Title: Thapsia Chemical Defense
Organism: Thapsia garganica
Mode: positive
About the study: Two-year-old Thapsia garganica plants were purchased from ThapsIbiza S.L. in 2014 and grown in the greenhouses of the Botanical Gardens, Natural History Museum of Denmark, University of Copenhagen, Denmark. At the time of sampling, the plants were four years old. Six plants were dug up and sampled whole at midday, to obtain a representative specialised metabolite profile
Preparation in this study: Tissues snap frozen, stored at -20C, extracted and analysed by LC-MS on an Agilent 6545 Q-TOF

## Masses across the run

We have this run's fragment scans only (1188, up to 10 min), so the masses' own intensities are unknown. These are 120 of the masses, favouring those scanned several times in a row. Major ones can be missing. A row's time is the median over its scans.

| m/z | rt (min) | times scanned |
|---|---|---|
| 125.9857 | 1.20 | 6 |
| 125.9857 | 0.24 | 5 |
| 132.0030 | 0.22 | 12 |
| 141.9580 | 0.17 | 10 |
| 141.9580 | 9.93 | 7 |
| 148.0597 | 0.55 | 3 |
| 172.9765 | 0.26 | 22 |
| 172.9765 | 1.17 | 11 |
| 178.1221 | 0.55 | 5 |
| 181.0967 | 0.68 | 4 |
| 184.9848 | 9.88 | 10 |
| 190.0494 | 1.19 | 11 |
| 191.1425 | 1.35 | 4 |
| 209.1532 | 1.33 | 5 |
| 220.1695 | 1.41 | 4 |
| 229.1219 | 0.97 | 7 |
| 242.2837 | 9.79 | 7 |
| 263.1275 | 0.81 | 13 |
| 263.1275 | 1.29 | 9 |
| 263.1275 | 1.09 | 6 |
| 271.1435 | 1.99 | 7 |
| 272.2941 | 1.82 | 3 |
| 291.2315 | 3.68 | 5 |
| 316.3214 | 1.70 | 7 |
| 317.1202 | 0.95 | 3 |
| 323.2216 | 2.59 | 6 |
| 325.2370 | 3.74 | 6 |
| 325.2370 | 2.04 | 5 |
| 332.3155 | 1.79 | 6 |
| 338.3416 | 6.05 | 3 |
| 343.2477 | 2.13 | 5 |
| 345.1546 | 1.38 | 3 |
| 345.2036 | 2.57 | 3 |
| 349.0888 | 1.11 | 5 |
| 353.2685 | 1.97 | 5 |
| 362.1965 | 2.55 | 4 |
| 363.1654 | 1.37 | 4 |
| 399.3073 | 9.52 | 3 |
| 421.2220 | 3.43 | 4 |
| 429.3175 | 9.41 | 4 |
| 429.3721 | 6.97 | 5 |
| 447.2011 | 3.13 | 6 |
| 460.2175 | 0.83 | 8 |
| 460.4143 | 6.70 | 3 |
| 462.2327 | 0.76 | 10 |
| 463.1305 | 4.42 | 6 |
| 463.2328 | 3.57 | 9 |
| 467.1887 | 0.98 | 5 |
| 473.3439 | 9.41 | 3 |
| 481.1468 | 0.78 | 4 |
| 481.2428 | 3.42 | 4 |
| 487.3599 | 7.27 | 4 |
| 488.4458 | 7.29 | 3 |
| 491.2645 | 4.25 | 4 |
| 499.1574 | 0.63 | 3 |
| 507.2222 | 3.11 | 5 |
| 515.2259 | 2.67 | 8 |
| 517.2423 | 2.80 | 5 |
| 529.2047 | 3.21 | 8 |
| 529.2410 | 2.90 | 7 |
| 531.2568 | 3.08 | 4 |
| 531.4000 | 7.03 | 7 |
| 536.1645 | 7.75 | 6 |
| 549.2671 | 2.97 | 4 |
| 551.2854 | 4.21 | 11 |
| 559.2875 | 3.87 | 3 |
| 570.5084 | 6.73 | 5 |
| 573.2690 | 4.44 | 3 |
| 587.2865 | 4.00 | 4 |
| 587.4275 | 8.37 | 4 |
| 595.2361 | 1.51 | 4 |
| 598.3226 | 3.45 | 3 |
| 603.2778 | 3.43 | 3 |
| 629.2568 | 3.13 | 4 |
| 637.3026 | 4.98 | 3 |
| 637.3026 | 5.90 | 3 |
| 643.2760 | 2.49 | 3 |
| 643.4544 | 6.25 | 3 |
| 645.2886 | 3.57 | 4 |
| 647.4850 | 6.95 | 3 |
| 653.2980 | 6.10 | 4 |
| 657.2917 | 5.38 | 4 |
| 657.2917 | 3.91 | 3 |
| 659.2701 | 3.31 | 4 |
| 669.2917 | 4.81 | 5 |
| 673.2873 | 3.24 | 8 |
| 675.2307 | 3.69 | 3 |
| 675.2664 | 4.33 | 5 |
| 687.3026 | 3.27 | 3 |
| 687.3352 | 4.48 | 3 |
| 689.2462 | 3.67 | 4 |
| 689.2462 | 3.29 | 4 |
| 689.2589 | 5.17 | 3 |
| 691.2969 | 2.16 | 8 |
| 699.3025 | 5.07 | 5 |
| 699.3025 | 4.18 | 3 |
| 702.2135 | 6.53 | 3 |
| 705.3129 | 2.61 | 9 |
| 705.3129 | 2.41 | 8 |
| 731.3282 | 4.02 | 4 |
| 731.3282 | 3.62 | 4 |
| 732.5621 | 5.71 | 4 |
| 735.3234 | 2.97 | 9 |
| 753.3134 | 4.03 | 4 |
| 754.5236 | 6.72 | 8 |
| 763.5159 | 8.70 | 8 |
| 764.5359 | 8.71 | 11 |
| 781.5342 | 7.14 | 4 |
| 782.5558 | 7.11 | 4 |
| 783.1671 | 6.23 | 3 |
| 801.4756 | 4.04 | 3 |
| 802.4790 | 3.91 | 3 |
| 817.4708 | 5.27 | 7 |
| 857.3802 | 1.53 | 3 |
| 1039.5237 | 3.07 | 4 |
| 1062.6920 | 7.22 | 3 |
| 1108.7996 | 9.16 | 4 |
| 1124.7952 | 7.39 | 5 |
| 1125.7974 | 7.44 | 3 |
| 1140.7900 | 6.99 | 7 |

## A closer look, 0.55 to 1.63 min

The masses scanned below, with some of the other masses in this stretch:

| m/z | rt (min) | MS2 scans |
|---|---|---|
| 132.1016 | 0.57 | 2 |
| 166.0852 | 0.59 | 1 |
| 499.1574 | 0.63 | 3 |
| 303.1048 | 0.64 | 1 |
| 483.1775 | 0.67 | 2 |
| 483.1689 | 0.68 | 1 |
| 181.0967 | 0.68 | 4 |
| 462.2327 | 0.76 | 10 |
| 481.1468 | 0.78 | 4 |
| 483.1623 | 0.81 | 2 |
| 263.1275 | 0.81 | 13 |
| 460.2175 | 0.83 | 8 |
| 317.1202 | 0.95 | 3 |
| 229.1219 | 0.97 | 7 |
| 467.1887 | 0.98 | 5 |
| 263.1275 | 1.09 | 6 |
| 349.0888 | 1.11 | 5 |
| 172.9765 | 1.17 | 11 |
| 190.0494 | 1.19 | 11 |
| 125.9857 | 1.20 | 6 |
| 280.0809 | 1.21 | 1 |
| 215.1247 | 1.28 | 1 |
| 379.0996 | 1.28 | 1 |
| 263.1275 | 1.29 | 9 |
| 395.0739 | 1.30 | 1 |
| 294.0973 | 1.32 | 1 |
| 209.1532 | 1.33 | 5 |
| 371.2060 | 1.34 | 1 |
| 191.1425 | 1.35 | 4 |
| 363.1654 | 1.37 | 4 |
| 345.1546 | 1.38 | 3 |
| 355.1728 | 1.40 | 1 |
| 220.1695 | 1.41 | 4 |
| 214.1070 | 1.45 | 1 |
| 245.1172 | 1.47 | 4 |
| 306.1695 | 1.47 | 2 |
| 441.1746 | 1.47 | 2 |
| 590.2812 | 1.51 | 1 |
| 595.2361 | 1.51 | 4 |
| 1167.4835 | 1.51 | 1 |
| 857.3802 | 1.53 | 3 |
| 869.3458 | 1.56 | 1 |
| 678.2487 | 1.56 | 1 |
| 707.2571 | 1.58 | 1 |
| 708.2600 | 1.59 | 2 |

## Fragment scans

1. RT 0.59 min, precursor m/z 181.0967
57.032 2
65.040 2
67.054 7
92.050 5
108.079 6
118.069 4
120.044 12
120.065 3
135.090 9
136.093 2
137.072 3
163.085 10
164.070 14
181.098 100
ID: Composition C9H13N2O2+; not identified further. Confidence 1.00.
Fragment ions: 181.098 = precursor; 164.070 = C9H10NO2+ loss of NH3; 137.072 = C7H9N2O+ loss of C2H4O; 135.090 = C8H11N2+ loss of CH2O2; 120.044 = C7H6NO+ loss of C2H7NO; 108.079 = C7H10N+ loss of C2H3NO2; 92.050 = C6H6N+ loss of C3H7NO2; 67.054 = C5H7+ loss of C4H6N2O2; 57.032 = C3H5O+ loss of C6H8N2O

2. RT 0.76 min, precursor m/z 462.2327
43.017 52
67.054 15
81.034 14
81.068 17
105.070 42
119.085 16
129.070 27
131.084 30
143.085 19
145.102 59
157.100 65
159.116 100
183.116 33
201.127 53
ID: Likely formula C21H32O10 ([M+NH4]+, ion C21H36NO10+). Confidence 0.96.
Fragment ions: 201.127 = C14H17O+; 183.116 = C14H15+; 159.116 = C12H15+; 157.100 = C12H13+; 145.102 = C11H13+; 143.085 = C11H11+; 131.084 = C10H11+; 129.070 = C10H9+; 119.085 = C9H11+; 105.070 = C8H9+; 81.034 = C5H5O+; 67.054 = C5H7+; 43.017 = C2H3O+

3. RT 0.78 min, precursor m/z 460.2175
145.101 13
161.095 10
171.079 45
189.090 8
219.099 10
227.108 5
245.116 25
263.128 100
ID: Likely formula C21H30O10 ([M+NH4]+, ion C21H34NO10+). Confidence 0.96.
Fragment ions: 263.128 = C15H19O4+ loss of C6H15NO6; 245.116 = C15H17O3+; 189.090 = C12H13O2+; 171.079 = C12H11O+; 161.095 = C11H13O+; 145.101 = C11H13+

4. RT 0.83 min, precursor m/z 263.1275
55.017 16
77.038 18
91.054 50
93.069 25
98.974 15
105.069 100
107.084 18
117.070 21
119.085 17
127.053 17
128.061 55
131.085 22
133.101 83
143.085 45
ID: Level 3: related to the [M+H]+ ion of 3-methylidene-4-[(E)-3-methyl-4-(4-methyl-5-oxooxolan-2-yl)but-2-enyl]oxolan-2-one, C=C1C(=O)OCC1CC=C(C)CC1CC(C)C(=O)O1, with -H2 (-2.0157 Da). (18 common, 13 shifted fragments) Formula C15H18O4, [M+H]+. Treat the relationship as a lead only.
Fragment ions: 143.085 = C11H11+ loss of C4H8O4; 133.101 = C10H13+ loss of C5H6O4; 131.085 = C10H11+ loss of C5H8O4; 128.061 = C10H8+•; 127.053 = C10H7+ loss of C5H12O4; 119.085 = C9H11+ loss of C6H8O4; 117.070 = C9H9+ loss of C6H10O4; 107.084 = C8H11+ loss of C7H8O4; 105.069 = C8H9+ loss of C7H10O4; 93.069 = C7H9+ loss of C8H10O4; 91.054 = C7H7+ loss of C8H12O4; 77.038 = C6H5+ loss of C9H14O4

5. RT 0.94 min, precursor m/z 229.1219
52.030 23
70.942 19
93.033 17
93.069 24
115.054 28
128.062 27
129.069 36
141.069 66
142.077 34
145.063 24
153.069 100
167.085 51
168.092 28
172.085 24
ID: Composition C15H17O2+; not identified further. Confidence 1.00.
Fragment ions: 168.092 = C13H12+•; 167.085 = C13H11+ loss of C2H6O2; 153.069 = C12H9+ loss of C3H8O2; 145.063 = C10H9O+ loss of C5H8O; 142.077 = C11H10+•; 141.069 = C11H9+ loss of C4H8O2; 129.069 = C10H9+ loss of C5H8O2; 128.062 = C10H8+•; 115.054 = C9H7+ loss of C6H10O2; 93.069 = C7H9+ loss of C8H8O2; 93.033 = C6H5O+ loss of C9H12O

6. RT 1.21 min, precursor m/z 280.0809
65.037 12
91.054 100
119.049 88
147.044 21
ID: Composition C13H14NO6+; not identified further. Confidence 0.99. Class: Carboxylic acids and derivatives.
Fragment ions: 147.044 = C9H7O2+ loss of C4H7NO4; 119.049 = C8H7O+ loss of C5H7NO5; 91.054 = C7H7+ loss of C6H7NO6; 65.037 = C5H5+

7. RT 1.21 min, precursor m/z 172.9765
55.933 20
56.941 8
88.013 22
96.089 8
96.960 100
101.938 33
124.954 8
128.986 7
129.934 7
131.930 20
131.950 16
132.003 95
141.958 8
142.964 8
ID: Reads as inorganic or metal-containing ion. Confidence 0.80.

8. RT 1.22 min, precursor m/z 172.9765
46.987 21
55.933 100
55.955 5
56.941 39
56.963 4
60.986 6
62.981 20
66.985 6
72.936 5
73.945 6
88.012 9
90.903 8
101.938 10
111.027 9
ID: Reads as inorganic or metal-containing ion. Confidence 0.80.

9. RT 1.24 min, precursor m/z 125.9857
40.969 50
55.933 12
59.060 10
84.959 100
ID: Reads as inorganic or metal-containing ion. Confidence 0.80.

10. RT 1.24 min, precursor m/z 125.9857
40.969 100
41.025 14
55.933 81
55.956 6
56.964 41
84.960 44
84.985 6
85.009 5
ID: Reads as inorganic or metal-containing ion. Confidence 0.80.

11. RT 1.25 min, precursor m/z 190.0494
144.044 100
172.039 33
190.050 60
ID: [M+H]+ of C10H7NO3, probably Kynurenic acid, O=C(O)c1cc(=O)c2ccccc2[nH]1. Confidence 0.78.
Candidates for C10H7NO3 [M+H]+, with the chance of each: Kynurenic acid, O=C(O)c1cc(=O)c2ccccc2[nH]1: 78%; 8-hydroxy-2-quinolinecarboxylic acid, O=C(O)c1ccc2cccc(O)c2n1: 4%; none of these: 18%
Fragment ions: 190.050 = precursor; 172.039 = C10H6NO2+ loss of H2O; 144.044 = C9H6NO+ loss of CH2O2

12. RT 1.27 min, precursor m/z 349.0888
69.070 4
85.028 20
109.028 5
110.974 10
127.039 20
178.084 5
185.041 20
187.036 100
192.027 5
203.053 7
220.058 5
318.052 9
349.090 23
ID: Ion formula probably C15H18NaO8+. Confidence 0.53.
Fragment ions: 349.090 = precursor; 203.053 = C6H12NaO6+ loss of C9H6O2; 187.036 = C9H8NaO3+ loss of C6H10O5; 185.041 = C6H10NaO5+ loss of C9H8O3; 127.039 = C6H7O3+; 109.028 = C6H5O2+; 85.028 = C4H5O2+; 69.070 = C5H9+

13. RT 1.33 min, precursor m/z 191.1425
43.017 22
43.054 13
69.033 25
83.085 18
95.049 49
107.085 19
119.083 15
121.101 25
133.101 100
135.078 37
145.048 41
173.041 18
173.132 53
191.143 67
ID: Composition C13H19O+; not identified further. Confidence 0.99.
Fragment ions: 191.143 = precursor; 173.132 = C13H17+ loss of H2O; 133.101 = C10H13+ loss of C3H6O; 121.101 = C9H13+ loss of C4H6O; 107.085 = C8H11+ loss of C5H8O; 95.049 = C6H7O+ loss of C7H12; 83.085 = C6H11+ loss of C7H8O; 69.033 = C4H5O+ loss of C9H14; 43.054 = C3H7+ loss of C10H12O; 43.017 = C2H3O+ loss of C11H16

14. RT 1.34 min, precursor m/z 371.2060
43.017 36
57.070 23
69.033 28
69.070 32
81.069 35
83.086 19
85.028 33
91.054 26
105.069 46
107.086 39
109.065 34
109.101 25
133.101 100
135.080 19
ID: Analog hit: Megastigm-5-en-4-one 9-glucoside | CC1=C(CCC(C)OC2OC(CO)C(O)C(O)C2O)C(C)(C)CCC1=O | [M+H]+ | delta -2.0157 | -H2. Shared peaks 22, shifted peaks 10. Likely C19H30O7, observed as [M+H]+. Treat the relationship as a lead only.
Fragment ions: 135.080 = C9H11O+; 133.101 = C10H13+; 109.101 = C8H13+; 109.065 = C7H9O+; 107.086 = C8H11+; 105.069 = C8H9+; 91.054 = C7H7+; 85.028 = C4H5O2+; 83.086 = C6H11+; 81.069 = C6H9+; 69.070 = C5H9+; 69.033 = C4H5O+; 57.070 = C4H9+; 43.017 = C2H3O+

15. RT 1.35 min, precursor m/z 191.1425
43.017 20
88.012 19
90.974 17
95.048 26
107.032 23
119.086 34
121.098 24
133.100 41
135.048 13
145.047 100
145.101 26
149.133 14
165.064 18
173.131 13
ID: Likely formula C13H18O ([M+H]+, ion C13H19O+). Much of the strong signal is not assigned to this ion.

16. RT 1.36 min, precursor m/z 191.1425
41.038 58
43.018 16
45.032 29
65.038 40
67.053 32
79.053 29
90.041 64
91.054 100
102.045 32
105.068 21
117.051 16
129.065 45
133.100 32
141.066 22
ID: Likely formula C13H18O ([M+H]+, ion C13H19O+). Confidence 0.86.
Candidates for C13H18O [M+H]+, with the chance of each: 3-(4-Isopropylphenyl)isobutyraldehyde, CC(C=O)Cc1ccc(C(C)C)cc1: 7%; 1-benzyl-2-propylcyclopropan-1-ol, CCCC1CC1(O)Cc1ccccc1: 3%; none of these: 90%
Fragment ions: 133.100 = C10H13+ loss of C3H6O; 91.054 = C7H7+ loss of C6H12O; 79.053 = C6H7+ loss of C7H12O; 67.053 = C5H7+ loss of C8H12O; 65.038 = C5H5+ loss of C8H14O; 45.032 = C2H5O+ loss of C11H14; 43.018 = C2H3O+ loss of C11H16; 41.038 = C3H5+ loss of C10H14O

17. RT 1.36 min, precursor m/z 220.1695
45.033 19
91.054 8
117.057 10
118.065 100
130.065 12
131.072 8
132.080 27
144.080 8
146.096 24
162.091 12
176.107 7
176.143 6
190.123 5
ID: Likely formula C14H21NO ([M+H]+, ion C14H22NO+). Confidence 0.75.
Fragment ions: 190.123 = C12H16NO+ loss of C2H6; 176.143 = C12H18N+ loss of C2H4O; 176.107 = C11H14NO+ loss of C3H8; 162.091 = C10H12NO+ loss of C4H10; 146.096 = C10H12N+ loss of C4H10O; 132.080 = C9H10N+ loss of C5H12O; 118.065 = C8H8N+ loss of C6H14O; 117.057 = C8H7N+•; 91.054 = C7H7+ loss of C7H15NO; 45.033 = C2H5O+ loss of C12H17N

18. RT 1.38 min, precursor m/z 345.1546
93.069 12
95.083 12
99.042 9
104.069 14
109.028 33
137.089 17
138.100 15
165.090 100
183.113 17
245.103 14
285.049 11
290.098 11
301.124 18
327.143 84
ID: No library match. Candidate ion formulas, none certain: C17H21N4O4+, score 0.40. Precursor loses H2O to 327.143, C6H12O6 to 165.090.

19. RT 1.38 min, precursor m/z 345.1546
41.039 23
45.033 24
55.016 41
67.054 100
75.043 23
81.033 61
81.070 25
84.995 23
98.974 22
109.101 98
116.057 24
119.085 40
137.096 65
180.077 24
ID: Likely formula C16H24O8 ([M+H]+, ion C16H25O8+). This scan alone may not settle the call. Confidence 0.73.
Candidates for C16H24O8 [M+H]+, with the chance of each: CC1=COC(=O)C2C(C)CCC12OC1OC(CO)C(O)C(O)C1O: 11%; none of these: 89%
Fragment ions: 180.077 = C10H12O3+•; 137.096 = C9H13O+; 119.085 = C9H11+; 109.101 = C8H13+; 81.070 = C6H9+; 81.033 = C5H5O+; 75.043 = C3H7O2+; 67.054 = C5H7+; 55.016 = C3H3O+; 45.033 = C2H5O+; 41.039 = C3H5+

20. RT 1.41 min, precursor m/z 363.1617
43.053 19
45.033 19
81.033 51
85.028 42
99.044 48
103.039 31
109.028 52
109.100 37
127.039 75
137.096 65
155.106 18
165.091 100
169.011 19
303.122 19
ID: Likely formula C16H26O9 ([M+H]+, ion C16H27O9+). This scan alone may not settle the call. Confidence 0.72.
Fragment ions: 169.011 = C7H5O5+; 165.091 = C10H13O2+ loss of C6H14O7; 155.106 = C9H15O2+; 137.096 = C9H13O+; 127.039 = C6H7O3+; 109.100 = C8H13+; 109.028 = C6H5O2+; 103.039 = C4H7O3+; 99.044 = C5H7O2+; 85.028 = C4H5O2+; 81.033 = C5H5O+; 45.033 = C2H5O+; 43.053 = C3H7+

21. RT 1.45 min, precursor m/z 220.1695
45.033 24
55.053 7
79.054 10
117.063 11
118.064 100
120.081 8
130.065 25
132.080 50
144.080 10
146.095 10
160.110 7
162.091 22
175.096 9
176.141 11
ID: Likely formula C14H21NO ([M+H]+, ion C14H22NO+). Confidence 0.72.
Fragment ions: 162.091 = C10H12NO+ loss of C4H10; 132.080 = C9H10N+ loss of C5H12O; 120.081 = C8H10N+ loss of C6H12O; 118.064 = C8H8N+ loss of C6H14O; 79.054 = C6H7+ loss of C8H15NO; 55.053 = C4H7+ loss of C10H15NO; 45.033 = C2H5O+ loss of C12H17N

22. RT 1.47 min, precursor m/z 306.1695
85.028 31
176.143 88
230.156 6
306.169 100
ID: Composition C17H24NO4+; not identified further. Confidence 0.99.
Fragment ions: 306.169 = precursor; 176.143 = C12H18N+ loss of C5H6O4; 85.028 = C4H5O2+

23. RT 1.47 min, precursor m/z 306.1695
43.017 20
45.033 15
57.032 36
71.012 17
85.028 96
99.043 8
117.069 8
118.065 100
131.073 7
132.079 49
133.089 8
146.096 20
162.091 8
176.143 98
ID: Ion formula probably C17H24NO4+. Confidence 0.56.
Fragment ions: 176.143 = C12H18N+ loss of C5H6O4; 162.091 = C10H12NO+ loss of C7H12O3; 146.096 = C10H12N+ loss of C7H12O4; 132.079 = C9H10N+ loss of C8H14O4; 118.065 = C8H8N+ loss of C9H16O4; 117.069 = C9H9+ loss of C8H15NO4; 99.043 = C5H7O2+; 85.028 = C4H5O2+; 71.012 = C3H3O2+; 57.032 = C3H5O+; 45.033 = C2H5O+; 43.017 = C2H3O+

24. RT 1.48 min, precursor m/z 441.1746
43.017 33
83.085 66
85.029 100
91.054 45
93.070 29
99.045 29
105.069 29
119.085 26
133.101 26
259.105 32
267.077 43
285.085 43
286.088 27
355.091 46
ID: Ion formula probably C21H29O10+. Confidence 0.81.
Fragment ions: 133.101 = C10H13+; 119.085 = C9H11+; 105.069 = C8H9+; 93.070 = C7H9+; 91.054 = C7H7+; 85.029 = C4H5O2+; 83.085 = C6H11+; 43.017 = C2H3O+

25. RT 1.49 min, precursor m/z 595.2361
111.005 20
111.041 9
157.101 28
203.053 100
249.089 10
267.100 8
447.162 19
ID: Likely formula C27H40O13 ([M+Na]+, ion C27H40NaO13+). Confidence 0.85. Class: Prenol lipids.
Fragment ions: 447.162 = C21H28NaO9+ loss of C6H12O4; 203.053 = C6H12NaO6+; 157.101 = C12H13+; 111.041 = C4H8NaO2+; 111.005 = C3H4NaO3+

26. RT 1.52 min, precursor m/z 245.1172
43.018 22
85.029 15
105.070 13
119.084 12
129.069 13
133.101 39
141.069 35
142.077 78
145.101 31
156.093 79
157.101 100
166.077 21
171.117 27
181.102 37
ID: Composition C15H17O3+; not identified further. Confidence 1.00.
Fragment ions: 181.102 = C14H13+ loss of CH2O2 + H2O; 171.117 = C13H15+ loss of C2H2O3; 166.077 = C13H10+•; 157.101 = C12H13+ loss of C3H4O3; 156.093 = C12H12+•; 145.101 = C11H13+ loss of C4H4O3; 142.077 = C11H10+•; 141.069 = C11H9+ loss of C4H8O3; 133.101 = C10H13+ loss of C5H4O3; 129.069 = C10H9+ loss of C5H8O3; 119.084 = C9H11+ loss of C6H6O3; 105.070 = C8H9+ loss of C7H8O3; 85.029 = C4H5O2+ loss of C11H12O; 43.018 = C2H3O+

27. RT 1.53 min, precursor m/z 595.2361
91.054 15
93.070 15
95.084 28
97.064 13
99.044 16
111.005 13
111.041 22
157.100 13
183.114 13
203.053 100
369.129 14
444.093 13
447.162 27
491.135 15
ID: Likely formula C27H40O13 ([M+Na]+, ion C27H40NaO13+). This scan alone may not settle the call. Confidence 0.92.
Fragment ions: 447.162 = C21H28NaO9+ loss of C6H12O4; 369.129 = C19H22NaO6+; 157.100 = C12H13+; 111.041 = C4H8NaO2+; 111.005 = C3H4NaO3+; 99.044 = C5H7O2+; 97.064 = C6H9O+; 93.070 = C7H9+; 91.054 = C7H7+

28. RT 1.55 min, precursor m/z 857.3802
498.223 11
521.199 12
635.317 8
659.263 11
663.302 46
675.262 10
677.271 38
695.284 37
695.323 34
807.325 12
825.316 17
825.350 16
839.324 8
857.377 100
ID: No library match. Formula: undetermined. Precursor loses CH4O to 825.350, C6H10O5 to 695.323.

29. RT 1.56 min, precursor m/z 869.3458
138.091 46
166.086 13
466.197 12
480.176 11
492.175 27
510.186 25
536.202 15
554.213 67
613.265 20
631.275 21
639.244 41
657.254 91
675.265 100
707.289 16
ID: Likely formula C42H52N4O16 ([M+H]+, ion C42H53N4O16+). Confidence 0.92.
Fragment ions: 707.289 = C36H43N4O11+ loss of C6H10O5; 639.244 = C34H39O12+; 492.175 = C26H26N3O7+; 166.086 = C9H12NO2+; 138.091 = C8H12NO+

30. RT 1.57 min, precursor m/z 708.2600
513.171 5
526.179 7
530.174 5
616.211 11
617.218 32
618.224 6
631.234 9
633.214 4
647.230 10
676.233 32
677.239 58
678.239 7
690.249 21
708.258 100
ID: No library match. Candidate ion formulas, none certain: C32H42N3O15+, score 0.32. Precursor loses H2O to 690.249, CH4O to 676.233.

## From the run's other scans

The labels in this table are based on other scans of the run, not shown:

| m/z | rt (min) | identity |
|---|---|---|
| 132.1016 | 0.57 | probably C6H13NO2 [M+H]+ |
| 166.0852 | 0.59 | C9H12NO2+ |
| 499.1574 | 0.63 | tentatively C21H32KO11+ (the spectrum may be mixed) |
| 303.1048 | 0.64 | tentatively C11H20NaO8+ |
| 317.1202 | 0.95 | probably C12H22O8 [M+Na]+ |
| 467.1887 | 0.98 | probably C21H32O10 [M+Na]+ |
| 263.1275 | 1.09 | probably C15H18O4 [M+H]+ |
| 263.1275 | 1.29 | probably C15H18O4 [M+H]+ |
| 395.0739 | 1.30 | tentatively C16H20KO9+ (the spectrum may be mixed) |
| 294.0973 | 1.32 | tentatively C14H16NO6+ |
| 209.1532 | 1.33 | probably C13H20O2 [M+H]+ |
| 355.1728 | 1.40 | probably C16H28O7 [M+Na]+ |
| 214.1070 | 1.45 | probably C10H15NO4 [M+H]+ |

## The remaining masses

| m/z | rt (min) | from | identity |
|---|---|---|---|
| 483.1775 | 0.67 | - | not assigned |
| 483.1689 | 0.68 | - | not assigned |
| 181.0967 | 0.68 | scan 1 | C9H13N2O2+ |
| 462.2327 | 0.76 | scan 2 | probably C21H32O10 [M+NH4]+ |
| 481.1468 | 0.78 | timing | probably [M+K]+ of the molecule that gives 460.2175 (C21H30O10) |
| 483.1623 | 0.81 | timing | probably [M+K]+ of the molecule that gives 462.2327 (C21H32O10) |
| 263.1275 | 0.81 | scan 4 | probably C15H18O4 [M+H]+ |
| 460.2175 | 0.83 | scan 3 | probably C21H30O10 [M+NH4]+ |
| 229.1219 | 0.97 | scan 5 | C15H17O2+ |
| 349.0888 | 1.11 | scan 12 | tentatively C15H18NaO8+ |
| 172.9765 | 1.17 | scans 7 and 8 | probably an inorganic or metal-containing ion |
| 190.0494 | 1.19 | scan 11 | likely Kynurenic acid, C10H7NO3 [M+H]+ |
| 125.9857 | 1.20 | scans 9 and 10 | probably an inorganic or metal-containing ion |
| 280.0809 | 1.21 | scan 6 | C13H14NO6+ |
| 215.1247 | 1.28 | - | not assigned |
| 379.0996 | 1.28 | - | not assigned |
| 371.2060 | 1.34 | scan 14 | probably C19H30O7 [M+H]+ |
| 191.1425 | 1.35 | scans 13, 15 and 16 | probably C13H18O [M+H]+ (the spectrum may be mixed) |
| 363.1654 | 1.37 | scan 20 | probably C16H26O9 [M+H]+ |
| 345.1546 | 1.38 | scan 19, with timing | probably [M+H-H2O]+ of the molecule that gives 363.1654 (C16H26O9) |
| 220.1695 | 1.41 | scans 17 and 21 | probably C14H21NO [M+H]+ |
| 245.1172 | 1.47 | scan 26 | C15H17O3+ |
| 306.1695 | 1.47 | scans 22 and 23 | C17H24NO4+ |
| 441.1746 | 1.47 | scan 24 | tentatively C21H29O10+ |
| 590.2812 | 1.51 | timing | probably [M+NH4]+ of the molecule that gives 595.2361 (C27H40O13) |
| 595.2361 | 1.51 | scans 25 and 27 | probably C27H40O13 [M+Na]+ |
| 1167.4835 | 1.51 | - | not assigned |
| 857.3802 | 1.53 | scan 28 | not assigned |
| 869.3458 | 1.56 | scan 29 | probably C42H52N4O16 [M+H]+ |
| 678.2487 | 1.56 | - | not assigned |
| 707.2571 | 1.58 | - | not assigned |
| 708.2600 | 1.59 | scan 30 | not assigned |

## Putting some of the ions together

- At 0.76 min, 2 masses probably come from one molecule, C21H32O10: 462.2327 [M+NH4]+ and 483.1623 [M+K]+.
- At 0.83 min, 2 masses probably come from one molecule, C21H30O10: 460.2175 [M+NH4]+ and 481.1468 [M+K]+.
- At 1.37 min, 2 masses probably come from one molecule, C16H26O9: 363.1654 [M+H]+ and 345.1546 [M+H-H2O]+.
- At 1.51 min, 2 masses probably come from one molecule, C27H40O13: 595.2361 [M+Na]+ and 590.2812 [M+NH4]+.